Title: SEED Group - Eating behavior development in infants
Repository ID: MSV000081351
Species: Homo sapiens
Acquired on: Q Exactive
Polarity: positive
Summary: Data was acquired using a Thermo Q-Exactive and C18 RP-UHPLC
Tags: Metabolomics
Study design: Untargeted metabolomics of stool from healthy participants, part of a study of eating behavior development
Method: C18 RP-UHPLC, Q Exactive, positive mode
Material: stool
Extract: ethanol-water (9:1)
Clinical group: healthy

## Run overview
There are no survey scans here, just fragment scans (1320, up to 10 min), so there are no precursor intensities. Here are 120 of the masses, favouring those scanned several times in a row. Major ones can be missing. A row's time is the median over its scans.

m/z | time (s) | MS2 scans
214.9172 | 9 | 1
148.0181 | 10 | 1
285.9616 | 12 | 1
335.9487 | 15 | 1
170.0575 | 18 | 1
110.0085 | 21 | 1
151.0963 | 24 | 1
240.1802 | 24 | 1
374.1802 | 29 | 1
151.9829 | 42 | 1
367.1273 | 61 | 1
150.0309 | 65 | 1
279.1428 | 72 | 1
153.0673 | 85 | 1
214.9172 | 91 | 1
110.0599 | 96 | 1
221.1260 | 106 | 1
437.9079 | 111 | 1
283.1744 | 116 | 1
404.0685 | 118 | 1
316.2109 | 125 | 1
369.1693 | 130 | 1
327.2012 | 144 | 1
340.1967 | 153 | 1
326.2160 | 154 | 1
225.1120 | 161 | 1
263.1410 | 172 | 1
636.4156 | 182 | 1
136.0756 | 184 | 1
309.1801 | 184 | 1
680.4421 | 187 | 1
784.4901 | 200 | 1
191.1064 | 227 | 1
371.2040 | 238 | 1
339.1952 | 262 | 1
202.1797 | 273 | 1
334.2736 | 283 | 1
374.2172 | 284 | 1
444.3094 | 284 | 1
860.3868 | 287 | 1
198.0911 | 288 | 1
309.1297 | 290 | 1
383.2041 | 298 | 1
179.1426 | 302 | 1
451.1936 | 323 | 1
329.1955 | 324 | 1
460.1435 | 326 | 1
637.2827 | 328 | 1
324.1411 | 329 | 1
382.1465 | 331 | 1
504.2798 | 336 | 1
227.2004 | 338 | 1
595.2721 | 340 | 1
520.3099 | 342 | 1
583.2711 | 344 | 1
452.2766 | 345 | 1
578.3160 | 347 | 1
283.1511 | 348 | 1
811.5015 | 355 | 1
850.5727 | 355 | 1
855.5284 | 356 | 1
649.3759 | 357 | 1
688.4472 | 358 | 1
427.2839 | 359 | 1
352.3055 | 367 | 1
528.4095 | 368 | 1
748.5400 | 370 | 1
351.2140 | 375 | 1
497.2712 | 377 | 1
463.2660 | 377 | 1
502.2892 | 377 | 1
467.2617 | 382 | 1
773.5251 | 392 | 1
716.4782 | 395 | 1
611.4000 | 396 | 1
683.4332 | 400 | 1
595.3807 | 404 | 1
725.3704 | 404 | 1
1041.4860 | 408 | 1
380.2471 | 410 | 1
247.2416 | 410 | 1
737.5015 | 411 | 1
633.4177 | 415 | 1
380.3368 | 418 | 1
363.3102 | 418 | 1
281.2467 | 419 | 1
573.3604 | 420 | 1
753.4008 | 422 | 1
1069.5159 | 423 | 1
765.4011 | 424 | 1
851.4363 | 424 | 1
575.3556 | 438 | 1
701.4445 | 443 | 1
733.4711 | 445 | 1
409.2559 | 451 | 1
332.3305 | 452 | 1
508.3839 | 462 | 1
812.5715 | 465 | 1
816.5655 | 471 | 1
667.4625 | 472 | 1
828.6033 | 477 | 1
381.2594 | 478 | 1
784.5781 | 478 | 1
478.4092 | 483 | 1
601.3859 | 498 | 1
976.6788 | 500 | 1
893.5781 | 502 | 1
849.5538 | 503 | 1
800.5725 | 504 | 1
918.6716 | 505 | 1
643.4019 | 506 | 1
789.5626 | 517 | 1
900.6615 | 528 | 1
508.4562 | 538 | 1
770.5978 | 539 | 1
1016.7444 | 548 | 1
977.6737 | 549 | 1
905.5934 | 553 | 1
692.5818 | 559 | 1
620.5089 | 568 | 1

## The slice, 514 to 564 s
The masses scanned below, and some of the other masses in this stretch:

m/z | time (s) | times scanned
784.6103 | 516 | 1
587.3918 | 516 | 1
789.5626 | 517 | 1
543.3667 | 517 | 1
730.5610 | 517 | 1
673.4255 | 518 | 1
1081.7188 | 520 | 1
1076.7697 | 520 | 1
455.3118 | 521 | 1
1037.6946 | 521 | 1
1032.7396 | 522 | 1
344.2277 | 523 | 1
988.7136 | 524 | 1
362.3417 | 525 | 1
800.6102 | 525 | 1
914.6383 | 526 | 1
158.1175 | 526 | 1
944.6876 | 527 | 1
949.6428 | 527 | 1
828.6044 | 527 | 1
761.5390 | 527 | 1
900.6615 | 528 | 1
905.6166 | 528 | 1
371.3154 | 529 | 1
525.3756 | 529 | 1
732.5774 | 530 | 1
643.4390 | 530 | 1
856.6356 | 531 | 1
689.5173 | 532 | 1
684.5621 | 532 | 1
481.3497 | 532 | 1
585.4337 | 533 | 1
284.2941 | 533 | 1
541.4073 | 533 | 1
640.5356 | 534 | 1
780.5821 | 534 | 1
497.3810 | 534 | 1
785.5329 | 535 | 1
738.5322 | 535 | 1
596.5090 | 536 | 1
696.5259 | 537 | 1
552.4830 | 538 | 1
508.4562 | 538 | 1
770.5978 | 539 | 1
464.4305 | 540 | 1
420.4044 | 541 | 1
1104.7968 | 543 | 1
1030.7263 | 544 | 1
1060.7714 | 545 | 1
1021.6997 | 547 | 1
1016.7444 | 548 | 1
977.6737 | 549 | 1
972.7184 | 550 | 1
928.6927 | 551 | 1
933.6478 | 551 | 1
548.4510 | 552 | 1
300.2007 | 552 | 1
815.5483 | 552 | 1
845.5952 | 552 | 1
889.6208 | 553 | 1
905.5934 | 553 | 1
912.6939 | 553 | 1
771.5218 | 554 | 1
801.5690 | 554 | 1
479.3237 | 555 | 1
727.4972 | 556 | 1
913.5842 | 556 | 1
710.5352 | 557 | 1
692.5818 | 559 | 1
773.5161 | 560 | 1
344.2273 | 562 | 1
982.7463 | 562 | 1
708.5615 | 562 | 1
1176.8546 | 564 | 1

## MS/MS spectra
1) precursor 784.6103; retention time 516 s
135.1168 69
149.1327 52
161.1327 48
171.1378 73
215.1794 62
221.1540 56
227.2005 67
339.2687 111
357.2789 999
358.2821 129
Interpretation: Tentative composition C48H82NO7+.
Fragment ions: 135.1168 C10H15+ | 149.1327 C11H17+ | 161.1327 C12H17+ | 171.1378 C10H19O2+ | 215.1794 C16H23+ | 221.1540 C14H21O2+ | 227.2005 C14H27O2+ | 339.2687 C24H35O+ | 357.2789 C24H37O2+
Candidates for C48H78O7 [M+NH4]+, with the chance of each: CC(CCC(=O)O)C1CCC2C3C(O)CC4CC(OC(=O)CCC(C)C5CCC6C7CCC8CC(O)CCC8(C)C7CC(O)C56C)CCC4(C)C3CCC12C (0.15) | CC(CCC(=O)OC1CCC2(C)C(C1)CC(O)C1C2CCC2(C)C(C(C)CCC(=O)O)CCC12)C1CCC2C3C(O)CC4CC(O)CCC4(C)C3CCC12C (0.12) | CC(CCC(=O)OC(=O)CCC(C)C1CCC2C3C(O)CC4CC(O)CCC4(C)C3CCC12C)C1CCC2C3C(O)CC4CC(O)CCC4(C)C3CCC12C (0.03) | none of these (0.70)

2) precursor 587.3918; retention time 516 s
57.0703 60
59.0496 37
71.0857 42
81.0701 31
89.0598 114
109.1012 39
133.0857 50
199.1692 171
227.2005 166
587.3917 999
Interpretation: Low-mass fragments fit 109.1012 C8H13+, 89.0598 C4H9O2+, 81.0701 C6H9+, 71.0857 C5H11+, 59.0496 C3H7O+, 57.0703 C4H9+. Ranked ion formulas (unconfirmed): C33H56NaO7+ 0.23; C35H55O7+ 0.15.

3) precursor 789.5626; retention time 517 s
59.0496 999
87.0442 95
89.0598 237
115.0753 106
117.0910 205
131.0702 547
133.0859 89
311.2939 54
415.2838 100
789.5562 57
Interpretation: Likely formula C48H78O7 ([M+Na]+, ion C48H78NaO7+). Another ion of the same compound would help confirm this.
Fragment ions: 59.0496 C3H7O+ | 87.0442 C4H7O2+ | 115.0753 C6H11O2+ | 117.0910 C6H13O2+ | 131.0702 C6H11O3+ | 311.2939 C20H39O2+ | 415.2838 C26H39O4+ | 789.5562 C48H78NaO7+ precursor

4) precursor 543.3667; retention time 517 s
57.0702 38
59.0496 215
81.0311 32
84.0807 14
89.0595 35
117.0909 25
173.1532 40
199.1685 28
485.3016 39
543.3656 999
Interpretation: Low-mass fragments fit 117.0909 C6H13O2+, 89.0595 C4H9O2+, 84.0807 C5H10N+, 59.0496 C3H7O+, 57.0702 C4H9+.

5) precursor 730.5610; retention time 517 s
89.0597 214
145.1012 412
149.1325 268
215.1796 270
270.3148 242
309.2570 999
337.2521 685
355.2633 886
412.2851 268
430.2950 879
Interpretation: Likely formula C44H75NO7 ([M+H]+, ion C44H76NO7+).
Fragment ions: 145.1012 C11H13+ | 149.1325 C11H17+ | 215.1796 C16H23+ | 270.3148 C18H40N+ | 309.2570 C23H33+ | 337.2521 C24H33O+ | 355.2633 C24H35O2+ | 412.2851 C26H38NO3+ | 430.2950 C26H40NO4+
Candidates for C44H75NO7 [M+H]+, with the chance of each: CCCCCCC(O)CCCCCCCCCCC(=O)OC1CCC2(C)C(CCC3C2CC(=O)C2(C)C(C(C)CCC(=O)NCC(=O)O)CCC32)C1 (in silico) (0.22) | none of these (0.78)

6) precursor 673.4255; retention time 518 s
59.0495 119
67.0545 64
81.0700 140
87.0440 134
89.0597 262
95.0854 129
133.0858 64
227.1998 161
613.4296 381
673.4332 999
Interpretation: Low-mass fragments fit 95.0854 C7H11+, 89.0597 C4H9O2+, 87.0440 C4H7O2+, 81.0700 C6H9+, 67.0545 C5H7+, 59.0495 C3H7O+. Ranked ion formulas (unconfirmed): C34H61N2O11+ 0.13.

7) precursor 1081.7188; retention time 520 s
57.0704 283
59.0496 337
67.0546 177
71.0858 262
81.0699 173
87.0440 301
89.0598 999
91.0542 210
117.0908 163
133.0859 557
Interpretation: Low-mass fragments fit 117.0908 C6H13O2+, 91.0542 C7H7+, 89.0598 C4H9O2+, 87.0440 C4H7O2+, 81.0699 C6H9+, 71.0858 C5H11+, 67.0546 C5H7+, 59.0496 C3H7O+, 57.0704 C4H9+.

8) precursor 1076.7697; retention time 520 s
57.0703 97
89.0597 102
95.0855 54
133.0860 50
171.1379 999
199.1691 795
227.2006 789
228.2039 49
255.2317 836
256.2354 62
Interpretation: Low-mass fragments fit 171.1379 C10H19O2+, 95.0855 C7H11+, 89.0597 C4H9O2+, 57.0703 C4H9+.

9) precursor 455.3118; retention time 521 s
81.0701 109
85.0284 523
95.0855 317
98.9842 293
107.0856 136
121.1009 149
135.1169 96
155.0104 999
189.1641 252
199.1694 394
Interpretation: Low-mass fragments fit 135.1169 C10H15+, 121.1009 C9H13+, 107.0856 C8H11+, 95.0855 C7H11+, 85.0284 C4H5O2+, 81.0701 C6H9+.

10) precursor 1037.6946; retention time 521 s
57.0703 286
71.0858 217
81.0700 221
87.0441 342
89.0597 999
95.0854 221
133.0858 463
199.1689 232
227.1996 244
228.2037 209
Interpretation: Low-mass fragments fit 95.0854 C7H11+, 89.0597 C4H9O2+, 87.0441 C4H7O2+, 81.0700 C6H9+, 71.0858 C5H11+, 57.0703 C4H9+.

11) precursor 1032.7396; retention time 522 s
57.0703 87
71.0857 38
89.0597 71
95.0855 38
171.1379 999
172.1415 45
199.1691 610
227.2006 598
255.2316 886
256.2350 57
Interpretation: Low-mass fragments fit 171.1379 C10H19O2+, 89.0597 C4H9O2+, 57.0703 C4H9+.

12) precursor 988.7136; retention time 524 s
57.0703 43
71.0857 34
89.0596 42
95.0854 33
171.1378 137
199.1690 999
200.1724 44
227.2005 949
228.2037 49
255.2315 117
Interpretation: Likely formula C50H98O17 ([M+NH4]+, ion C50H102NO17+).
Fragment ions: 57.0703 C4H9+ | 89.0596 C4H9O2+ | 171.1378 C10H19O2+ | 199.1690 C12H23O2+ | 227.2005 C14H27O2+ | 255.2315 C16H31O2+
Candidates for C50H98O17 [M+NH4]+, with the chance of each: CCCCCCCCCCCC(=O)OCCOCCOCCOCCOCCOCCOCCOCCOCCOCCOCCOCCOCCOCCOC(=O)CCCCCCCCC (in silico) (0.16) | none of these (0.84)

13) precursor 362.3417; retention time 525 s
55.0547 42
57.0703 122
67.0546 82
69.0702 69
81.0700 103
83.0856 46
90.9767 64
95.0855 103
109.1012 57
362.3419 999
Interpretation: Likely formula C24H43NO ([M+H]+, ion C24H44NO+).
Fragment ions: 55.0547 C4H7+ | 57.0703 C4H9+ | 67.0546 C5H7+ | 69.0702 C5H9+ | 81.0700 C6H9+ | 83.0856 C6H11+ | 95.0855 C7H11+ | 109.1012 C8H13+ | 362.3419 C24H44NO+ precursor

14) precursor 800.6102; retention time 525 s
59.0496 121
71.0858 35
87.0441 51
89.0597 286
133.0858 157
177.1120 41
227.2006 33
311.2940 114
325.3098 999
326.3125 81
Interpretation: Likely formula C41H82O13 ([M+NH4]+, ion C41H86NO13+). This scan alone may not settle the call.
Fragment ions: 59.0496 C3H7O+ | 87.0441 C4H7O2+ | 89.0597 C4H9O2+ | 177.1120 C8H17O4+ | 311.2940 C20H39O2+ | 325.3098 C21H41O2+

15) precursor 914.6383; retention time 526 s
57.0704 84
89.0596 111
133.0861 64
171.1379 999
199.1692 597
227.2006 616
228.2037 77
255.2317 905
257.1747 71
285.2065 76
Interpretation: Low-mass fragments fit 171.1379 C10H19O2+, 89.0596 C4H9O2+, 57.0704 C4H9+.

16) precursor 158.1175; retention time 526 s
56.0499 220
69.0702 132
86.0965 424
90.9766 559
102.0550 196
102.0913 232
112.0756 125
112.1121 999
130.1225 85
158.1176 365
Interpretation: Likely formula C8H15NO2 ([M+H]+, ion C8H16NO2+).
Fragment ions: 56.0499 C3H6N+ | 69.0702 C5H9+ | 86.0965 C5H12N+ | 102.0550 C4H8NO2+ | 102.0913 C5H12NO+ | 112.0756 C6H10NO+ | 112.1121 C7H14N+ | 130.1225 C7H16NO+ | 158.1176 C8H16NO2+ precursor
Candidates for C8H15NO2 [M+H]+, with the chance of each: 2-(ethenylamino)-4-methylpentanoic acid, C=CNC(CC(C)C)C(=O)O (0.07) | 2-methyl-4-(2-methylpropyl)-1,3-oxazolidin-5-one, CC(C)CC1NC(C)OC1=O (0.07) | none of these (0.86)

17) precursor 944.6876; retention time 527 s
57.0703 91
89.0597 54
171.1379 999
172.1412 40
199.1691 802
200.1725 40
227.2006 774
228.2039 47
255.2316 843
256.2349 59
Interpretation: Likely formula C48H94O16 ([M+NH4]+, ion C48H98NO16+). Class: Glycerolipids.
Fragment ions: 57.0703 C4H9+ | 89.0597 C4H9O2+ | 171.1379 C10H19O2+ | 199.1691 C12H23O2+ | 227.2006 C14H27O2+ | 255.2316 C16H31O2+
Candidates for C48H94O16 [M+NH4]+, with the chance of each: CCCCCCCCCCCCCC(=O)OCCOCCOCCOCCOCCOCCOCCOCCOCCOCCOCCOCCOCCOC(=O)CCCCCCC (in silico) (0.11) | CCCCCCCCCCCC(=O)OCCOCCOCCOCCOCCOCCOCCOCCOCCOCCOCCOCCOCCOC(=O)CCCCCCCCC (in silico) (0.10) | none of these (0.79)

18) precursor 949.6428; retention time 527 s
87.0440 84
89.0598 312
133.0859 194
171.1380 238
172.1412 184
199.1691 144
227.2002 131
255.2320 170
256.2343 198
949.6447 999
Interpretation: Elutes with scan 17, and the two masses fit one molecule, C48H94O16, as [M+NH4]+ there and [M+Na]+ here. That would make the ion C48H94NaO16+.
Fragment ions: 87.0440 C4H7O2+ | 89.0598 C4H9O2+ | 171.1380 C10H19O2+ | 199.1691 C12H23O2+ | 227.2002 C14H27O2+ | 255.2320 C16H31O2+ | 949.6447 C48H94NaO16+ precursor

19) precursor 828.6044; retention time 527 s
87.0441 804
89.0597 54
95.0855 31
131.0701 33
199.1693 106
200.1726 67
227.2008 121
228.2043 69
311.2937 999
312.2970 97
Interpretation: Tentatively CCCCCCCCCCCCCCCCCC(=O)OCCOCCOCCOCCOCCOCCOCCOCCOCCOCCOCCOC(C)=O or a related isomer (C42H82O14, [M+NH4]+).
Fragment ions: 87.0441 C4H7O2+ | 89.0597 C4H9O2+ | 199.1693 C12H23O2+ | 227.2008 C14H27O2+ | 311.2937 C20H39O2+

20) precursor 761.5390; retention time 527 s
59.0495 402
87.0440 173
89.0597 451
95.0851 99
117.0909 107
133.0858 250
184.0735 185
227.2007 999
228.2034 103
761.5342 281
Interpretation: Low-mass fragments fit 117.0909 C6H13O2+, 95.0851 C7H11+, 89.0597 C4H9O2+, 87.0440 C4H7O2+, 59.0495 C3H7O+.

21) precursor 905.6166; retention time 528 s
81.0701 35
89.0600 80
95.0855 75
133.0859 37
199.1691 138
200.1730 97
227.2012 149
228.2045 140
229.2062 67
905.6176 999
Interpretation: Tentative composition C46H90NaO15+.
Fragment ions: 81.0701 C6H9+ | 89.0600 C4H9O2+ | 95.0855 C7H11+ | 199.1691 C12H23O2+ | 227.2012 C14H27O2+ | 905.6176 C46H90NaO15+ precursor
Candidates for C46H90O15 [M+Na]+, with the chance of each: CCCCCCCCCCCC(=O)OCCOCCOCCOCCOCCOCCOCCOCCOCCOCCOCCOCCOC(=O)CCCCCCCCC (0.52) | none of these (0.48)

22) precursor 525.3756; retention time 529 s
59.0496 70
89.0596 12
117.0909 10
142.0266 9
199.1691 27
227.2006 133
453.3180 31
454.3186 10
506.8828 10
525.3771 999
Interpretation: Tentatively CCCCCCCCCCCC(=O)OCCOCCOCCOCCOC(=O)CCCCCCC or a related isomer (C28H54O7, [M+Na]+). Another ion of the same compound would help confirm this.
Fragment ions: 59.0496 C3H7O+ | 117.0909 C6H13O2+ | 199.1691 C12H23O2+ | 227.2006 C14H27O2+ | 453.3180 C24H46NaO6+ | 525.3771 C28H54NaO7+ precursor

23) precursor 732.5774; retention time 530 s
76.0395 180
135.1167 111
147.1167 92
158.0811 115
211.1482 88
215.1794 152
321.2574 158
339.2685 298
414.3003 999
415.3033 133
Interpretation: Likely formula C44H77NO7 ([M+H]+, ion C44H78NO7+).
Fragment ions: 76.0395 C2H6NO2+ | 135.1167 C10H15+ | 147.1167 C11H15+ | 158.0811 C7H12NO3+ | 211.1482 C16H19+ | 215.1794 C16H23+ | 321.2574 C24H33+ | 339.2685 C24H35O+ | 414.3003 C26H40NO3+
Candidates for C44H77NO7 [M+H]+, with the chance of each: CCCCCCC(O)CCCCCCCCCCC(=O)OC1CCC2(C)C(CCC3C2CC(O)C2(C)C(C(C)CCC(=O)NCC(=O)O)CCC32)C1 (in silico) (0.22) | none of these (0.78)

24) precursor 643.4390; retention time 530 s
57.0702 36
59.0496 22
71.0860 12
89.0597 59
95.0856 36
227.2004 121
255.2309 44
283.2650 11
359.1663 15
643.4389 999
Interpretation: Tentatively CCCCCCCCCCCCCCCCCC(=O)OCCOCCOCCOCCOCCOCCOCCC(=O)O or a related isomer (C33H64O10, [M+Na]+). Another ion of the same compound would help confirm this.
Fragment ions: 57.0702 C4H9+ | 59.0496 C3H7O+ | 71.0860 C5H11+ | 89.0597 C4H9O2+ | 95.0856 C7H11+ | 227.2004 C14H27O2+ | 255.2309 C16H31O2+ | 359.1663 C15H28NaO8+ | 643.4389 C33H64NaO10+ precursor

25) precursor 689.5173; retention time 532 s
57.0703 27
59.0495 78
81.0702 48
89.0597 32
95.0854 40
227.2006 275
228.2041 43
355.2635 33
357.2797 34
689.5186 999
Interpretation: Tentatively CCCCCCCCCCCCOCC(C)OCC(C)OCC(C)OCC(C)OCC(C)OCC(C)OCCOCCOCCO or a related isomer (C36H74O10, [M+Na]+). Class: Organooxygen compounds. Another ion of the same compound would help confirm this.
Fragment ions: 57.0703 C4H9+ | 59.0495 C3H7O+ | 81.0702 C6H9+ | 95.0854 C7H11+ | 227.2006 C14H27O2+ | 355.2635 C24H35O2+ | 357.2797 C24H37O2+ | 689.5186 C36H74NaO10+ precursor

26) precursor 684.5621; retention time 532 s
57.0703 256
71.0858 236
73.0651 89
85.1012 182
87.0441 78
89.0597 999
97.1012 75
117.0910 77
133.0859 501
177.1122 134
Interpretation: Appears at about the same time as scan 25, and the two masses fit one molecule, C36H74O10, as [M+Na]+ there and [M+NH4]+ here. From this scan alone: Tentatively CCCCCCCCCCCCCCCCCCOCCOCCOCCOCCOCCOCCOCCOCCOCCO or a related isomer (C36H74O10, [M+NH4]+).
Fragment ions: 57.0703 C4H9+ | 71.0858 C5H11+ | 73.0651 C4H9O+ | 85.1012 C6H13+ | 87.0441 C4H7O2+ | 97.1012 C7H13+ | 117.0910 C6H13O2+

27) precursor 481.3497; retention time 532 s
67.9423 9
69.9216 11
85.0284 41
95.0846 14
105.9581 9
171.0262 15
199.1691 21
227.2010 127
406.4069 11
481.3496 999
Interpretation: Likely formula C26H50O6 ([M+Na]+, ion C26H50NaO6+). Another ion of the same compound would help confirm this.
Fragment ions: 85.0284 C4H5O2+ | 95.0846 C7H11+ | 171.0262 C5H8NaO5+ | 199.1691 C12H23O2+ | 227.2010 C14H27O2+ | 481.3496 C26H50NaO6+ precursor

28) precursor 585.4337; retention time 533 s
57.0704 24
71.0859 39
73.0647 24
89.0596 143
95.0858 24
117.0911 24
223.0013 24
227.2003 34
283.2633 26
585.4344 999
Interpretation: Tentative composition C33H61O8+. Another ion of the same compound would help confirm this.
Fragment ions: 57.0704 C4H9+ | 71.0859 C5H11+ | 73.0647 C4H9O+ | 95.0858 C7H11+ | 117.0911 C6H13O2+ | 227.2003 C14H27O2+ | 283.2633 C18H35O2+ | 585.4344 C33H61O8+ precursor

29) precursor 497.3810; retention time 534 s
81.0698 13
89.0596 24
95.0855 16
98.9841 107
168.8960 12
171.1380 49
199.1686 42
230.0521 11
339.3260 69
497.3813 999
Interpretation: Low-mass fragments fit 171.1380 C10H19O2+, 95.0855 C7H11+, 89.0596 C4H9O2+, 81.0698 C6H9+. Ranked ion formulas (unconfirmed): C27H54NaO6+ 0.28.

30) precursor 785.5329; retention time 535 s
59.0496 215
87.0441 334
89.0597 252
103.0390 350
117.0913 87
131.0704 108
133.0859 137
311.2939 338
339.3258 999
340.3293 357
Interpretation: Low-mass fragments fit 131.0704 C6H11O3+, 117.0913 C6H13O2+, 103.0390 C4H7O3+, 89.0597 C4H9O2+, 87.0441 C4H7O2+, 59.0496 C3H7O+.

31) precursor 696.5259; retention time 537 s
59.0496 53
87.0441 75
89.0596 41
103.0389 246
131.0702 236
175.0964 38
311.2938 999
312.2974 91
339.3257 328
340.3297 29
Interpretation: Likely formula C36H70O11 ([M+NH4]+, ion C36H74NO11+).
Fragment ions: 59.0496 C3H7O+ | 87.0441 C4H7O2+ | 89.0596 C4H9O2+ | 103.0389 C4H7O3+ | 131.0702 C6H11O3+ | 311.2938 C20H39O2+ | 339.3257 C22H43O2+
Candidates for C36H70O11 [M+NH4]+, with the chance of each: CCCCCCCCCCCCCCCCCC(=O)OCCOCCOCCOCCOCCOCCOCCOCCC(=O)OC (0.12) | CCCCCCCCCCCCCCCCCC(=O)OCCOCCOCCOCCOCCOCCOCCOCC(=O)OCC (in silico) (0.03) | none of these (0.85)

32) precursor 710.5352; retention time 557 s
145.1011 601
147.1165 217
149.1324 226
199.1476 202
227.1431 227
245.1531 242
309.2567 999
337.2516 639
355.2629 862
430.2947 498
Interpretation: Likely formula C44H71NO6 ([M+H]+, ion C44H72NO6+). Class: Steroids and steroid derivatives.
Fragment ions: 145.1011 C11H13+ | 147.1165 C11H15+ | 149.1324 C11H17+ | 199.1476 C15H19+ | 227.1431 C16H19O+ | 245.1531 C16H21O2+ | 309.2567 C23H33+ | 337.2516 C24H33O+ | 355.2629 C24H35O2+ | 430.2947 C26H40NO4+
Candidates for C44H71NO6 [M+H]+, with the chance of each: CCCCCC=CCC=CCCCCCCCC(=O)OC1CCC2(C)C(CCC3C2CC(=O)C2(C)C(C(C)CCC(=O)NCC(=O)O)CCC32)C1 (in silico) (0.20) | none of these (0.80)

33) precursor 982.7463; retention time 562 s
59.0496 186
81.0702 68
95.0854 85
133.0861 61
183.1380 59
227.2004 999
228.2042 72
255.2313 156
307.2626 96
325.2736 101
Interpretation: Low-mass fragments fit 95.0854 C7H11+, 81.0702 C6H9+, 59.0496 C3H7O+.

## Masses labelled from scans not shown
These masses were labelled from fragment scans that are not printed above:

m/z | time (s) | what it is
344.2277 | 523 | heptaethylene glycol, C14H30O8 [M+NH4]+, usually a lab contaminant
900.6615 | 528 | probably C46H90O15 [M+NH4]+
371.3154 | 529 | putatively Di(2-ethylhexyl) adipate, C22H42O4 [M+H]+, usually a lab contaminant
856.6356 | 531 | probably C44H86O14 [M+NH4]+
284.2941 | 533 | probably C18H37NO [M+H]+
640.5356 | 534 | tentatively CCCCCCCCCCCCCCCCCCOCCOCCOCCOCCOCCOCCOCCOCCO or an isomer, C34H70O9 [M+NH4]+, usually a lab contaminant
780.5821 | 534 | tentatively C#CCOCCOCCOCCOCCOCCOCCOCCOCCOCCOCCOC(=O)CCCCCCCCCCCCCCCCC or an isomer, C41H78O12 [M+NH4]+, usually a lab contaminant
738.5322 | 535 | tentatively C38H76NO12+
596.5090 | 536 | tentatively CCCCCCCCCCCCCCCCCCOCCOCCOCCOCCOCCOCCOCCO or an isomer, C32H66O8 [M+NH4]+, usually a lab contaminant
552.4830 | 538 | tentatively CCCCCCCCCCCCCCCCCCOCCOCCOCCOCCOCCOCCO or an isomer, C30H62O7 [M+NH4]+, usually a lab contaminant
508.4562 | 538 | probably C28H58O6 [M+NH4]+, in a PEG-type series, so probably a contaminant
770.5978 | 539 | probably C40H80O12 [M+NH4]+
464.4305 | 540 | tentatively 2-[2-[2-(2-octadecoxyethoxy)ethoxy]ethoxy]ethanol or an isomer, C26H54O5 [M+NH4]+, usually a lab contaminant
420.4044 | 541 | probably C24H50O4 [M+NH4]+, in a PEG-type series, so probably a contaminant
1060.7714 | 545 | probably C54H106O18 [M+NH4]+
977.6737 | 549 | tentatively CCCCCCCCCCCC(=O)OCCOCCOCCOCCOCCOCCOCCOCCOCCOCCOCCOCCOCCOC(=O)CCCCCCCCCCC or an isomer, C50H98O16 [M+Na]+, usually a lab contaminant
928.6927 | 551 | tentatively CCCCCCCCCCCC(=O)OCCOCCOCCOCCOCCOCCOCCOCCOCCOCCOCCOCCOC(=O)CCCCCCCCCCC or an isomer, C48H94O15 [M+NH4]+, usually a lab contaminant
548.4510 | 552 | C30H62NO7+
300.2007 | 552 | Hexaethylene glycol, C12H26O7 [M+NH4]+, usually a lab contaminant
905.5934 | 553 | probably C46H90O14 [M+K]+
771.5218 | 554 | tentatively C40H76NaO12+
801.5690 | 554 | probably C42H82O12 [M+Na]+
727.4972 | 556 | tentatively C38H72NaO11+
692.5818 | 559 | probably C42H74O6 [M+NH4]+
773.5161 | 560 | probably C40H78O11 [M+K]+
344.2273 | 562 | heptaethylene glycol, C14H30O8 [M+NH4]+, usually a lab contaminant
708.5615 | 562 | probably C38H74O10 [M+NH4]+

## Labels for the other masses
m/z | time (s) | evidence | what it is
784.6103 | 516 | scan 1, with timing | probably [M+NH4]+ of the molecule that gives 789.5626 (C48H78O7)
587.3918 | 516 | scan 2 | unlabelled
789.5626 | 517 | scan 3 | probably C48H78O7 [M+Na]+
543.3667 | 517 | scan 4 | unlabelled
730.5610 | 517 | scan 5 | probably C44H75NO7 [M+H]+
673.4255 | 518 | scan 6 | unlabelled
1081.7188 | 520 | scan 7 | unlabelled
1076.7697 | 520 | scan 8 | unlabelled
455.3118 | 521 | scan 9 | unlabelled
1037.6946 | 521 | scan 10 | unlabelled
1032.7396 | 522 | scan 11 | unlabelled
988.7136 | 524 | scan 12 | probably C50H98O17 [M+NH4]+
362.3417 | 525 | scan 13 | probably C24H43NO [M+H]+
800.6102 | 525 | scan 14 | probably C41H82O13 [M+NH4]+
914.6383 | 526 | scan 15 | unlabelled
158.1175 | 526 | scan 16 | probably C8H15NO2 [M+H]+
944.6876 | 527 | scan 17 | probably C48H94O16 [M+NH4]+
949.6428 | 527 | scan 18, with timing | probably [M+Na]+ of the molecule that gives 944.6876 (C48H94O16)
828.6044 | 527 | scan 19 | tentatively CCCCCCCCCCCCCCCCCC(=O)OCCOCCOCCOCCOCCOCCOCCOCCOCCOCCOCCOC(C)=O or an isomer, C42H82O14 [M+NH4]+, usually a lab contaminant
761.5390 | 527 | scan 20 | unlabelled
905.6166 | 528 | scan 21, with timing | probably [M+Na]+ of the molecule that gives 900.6615 (C46H90O15)
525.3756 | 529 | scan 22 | tentatively CCCCCCCCCCCC(=O)OCCOCCOCCOCCOC(=O)CCCCCCC or an isomer, C28H54O7 [M+Na]+, usually a lab contaminant
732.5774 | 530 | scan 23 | probably C44H77NO7 [M+H]+
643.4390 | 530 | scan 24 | tentatively CCCCCCCCCCCCCCCCCC(=O)OCCOCCOCCOCCOCCOCCOCCC(=O)O or an isomer, C33H64O10 [M+Na]+, usually a lab contaminant
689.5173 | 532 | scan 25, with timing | tentatively CCCCCCCCCCCCOCC(C)OCC(C)OCC(C)OCC(C)OCC(C)OCC(C)OCCOCCOCCO or an isomer, C36H74O10 [M+Na]+, usually a lab contaminant, though it may just be [M+Na]+ of the molecule that gives 684.5621 (C36H74O10), usually a lab contaminant
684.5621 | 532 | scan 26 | tentatively CCCCCCCCCCCCCCCCCCOCCOCCOCCOCCOCCOCCOCCOCCOCCO or an isomer, C36H74O10 [M+NH4]+, usually a lab contaminant
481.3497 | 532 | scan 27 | probably C26H50O6 [M+Na]+
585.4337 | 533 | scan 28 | tentatively C33H61O8+
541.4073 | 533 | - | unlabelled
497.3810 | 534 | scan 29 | unlabelled
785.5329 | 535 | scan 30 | unlabelled
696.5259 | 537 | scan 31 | probably C36H70O11 [M+NH4]+
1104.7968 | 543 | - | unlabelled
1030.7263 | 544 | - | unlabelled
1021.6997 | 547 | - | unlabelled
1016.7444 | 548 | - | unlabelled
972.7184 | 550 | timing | probably [M+NH4]+ of the molecule that gives 977.6737 (C50H98O16), usually a lab contaminant
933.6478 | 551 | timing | probably [M+Na]+ of the molecule that gives 928.6927 (C48H94O15), usually a lab contaminant
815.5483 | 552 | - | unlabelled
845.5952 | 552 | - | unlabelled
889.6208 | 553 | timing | probably [M+Na]+ of the molecule that gives 905.5934 (C46H90O14)
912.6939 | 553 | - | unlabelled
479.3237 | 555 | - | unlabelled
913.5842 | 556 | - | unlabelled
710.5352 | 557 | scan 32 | probably C44H71NO6 [M+H]+
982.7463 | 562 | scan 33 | unlabelled
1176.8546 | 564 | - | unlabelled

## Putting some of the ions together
- At 517 s, 2 masses probably come from one molecule, C48H78O7: 789.5626 [M+Na]+ and 784.6103 [M+NH4]+.
- At 527 s, 2 masses probably come from one molecule, C48H94O16: 944.6876 [M+NH4]+ and 949.6428 [M+Na]+.
- At 528 s, 2 masses probably come from one molecule, C46H90O15: 900.6615 [M+NH4]+ and 905.6166 [M+Na]+.
- At 549 s, 2 masses probably come from one molecule, tentatively CCCCCCCCCCCC(=O)OCCOCCOCCOCCOCCOCCOCCOCCOCCOCCOCCOCCOCCOC(=O)CCCCCCCCCCC or an isomer (C50H98O16), usually a lab contaminant: 977.6737 [M+Na]+ and 972.7184 [M+NH4]+.
- At 551 s, 2 masses probably come from one molecule, tentatively CCCCCCCCCCCC(=O)OCCOCCOCCOCCOCCOCCOCCOCCOCCOCCOCCOCCOC(=O)CCCCCCCCCCC or an isomer (C48H94O15), usually a lab contaminant: 928.6927 [M+NH4]+ and 933.6478 [M+Na]+.
- At 553 s, 2 masses probably come from one molecule, C46H90O14: 905.5934 [M+K]+ and 889.6208 [M+Na]+.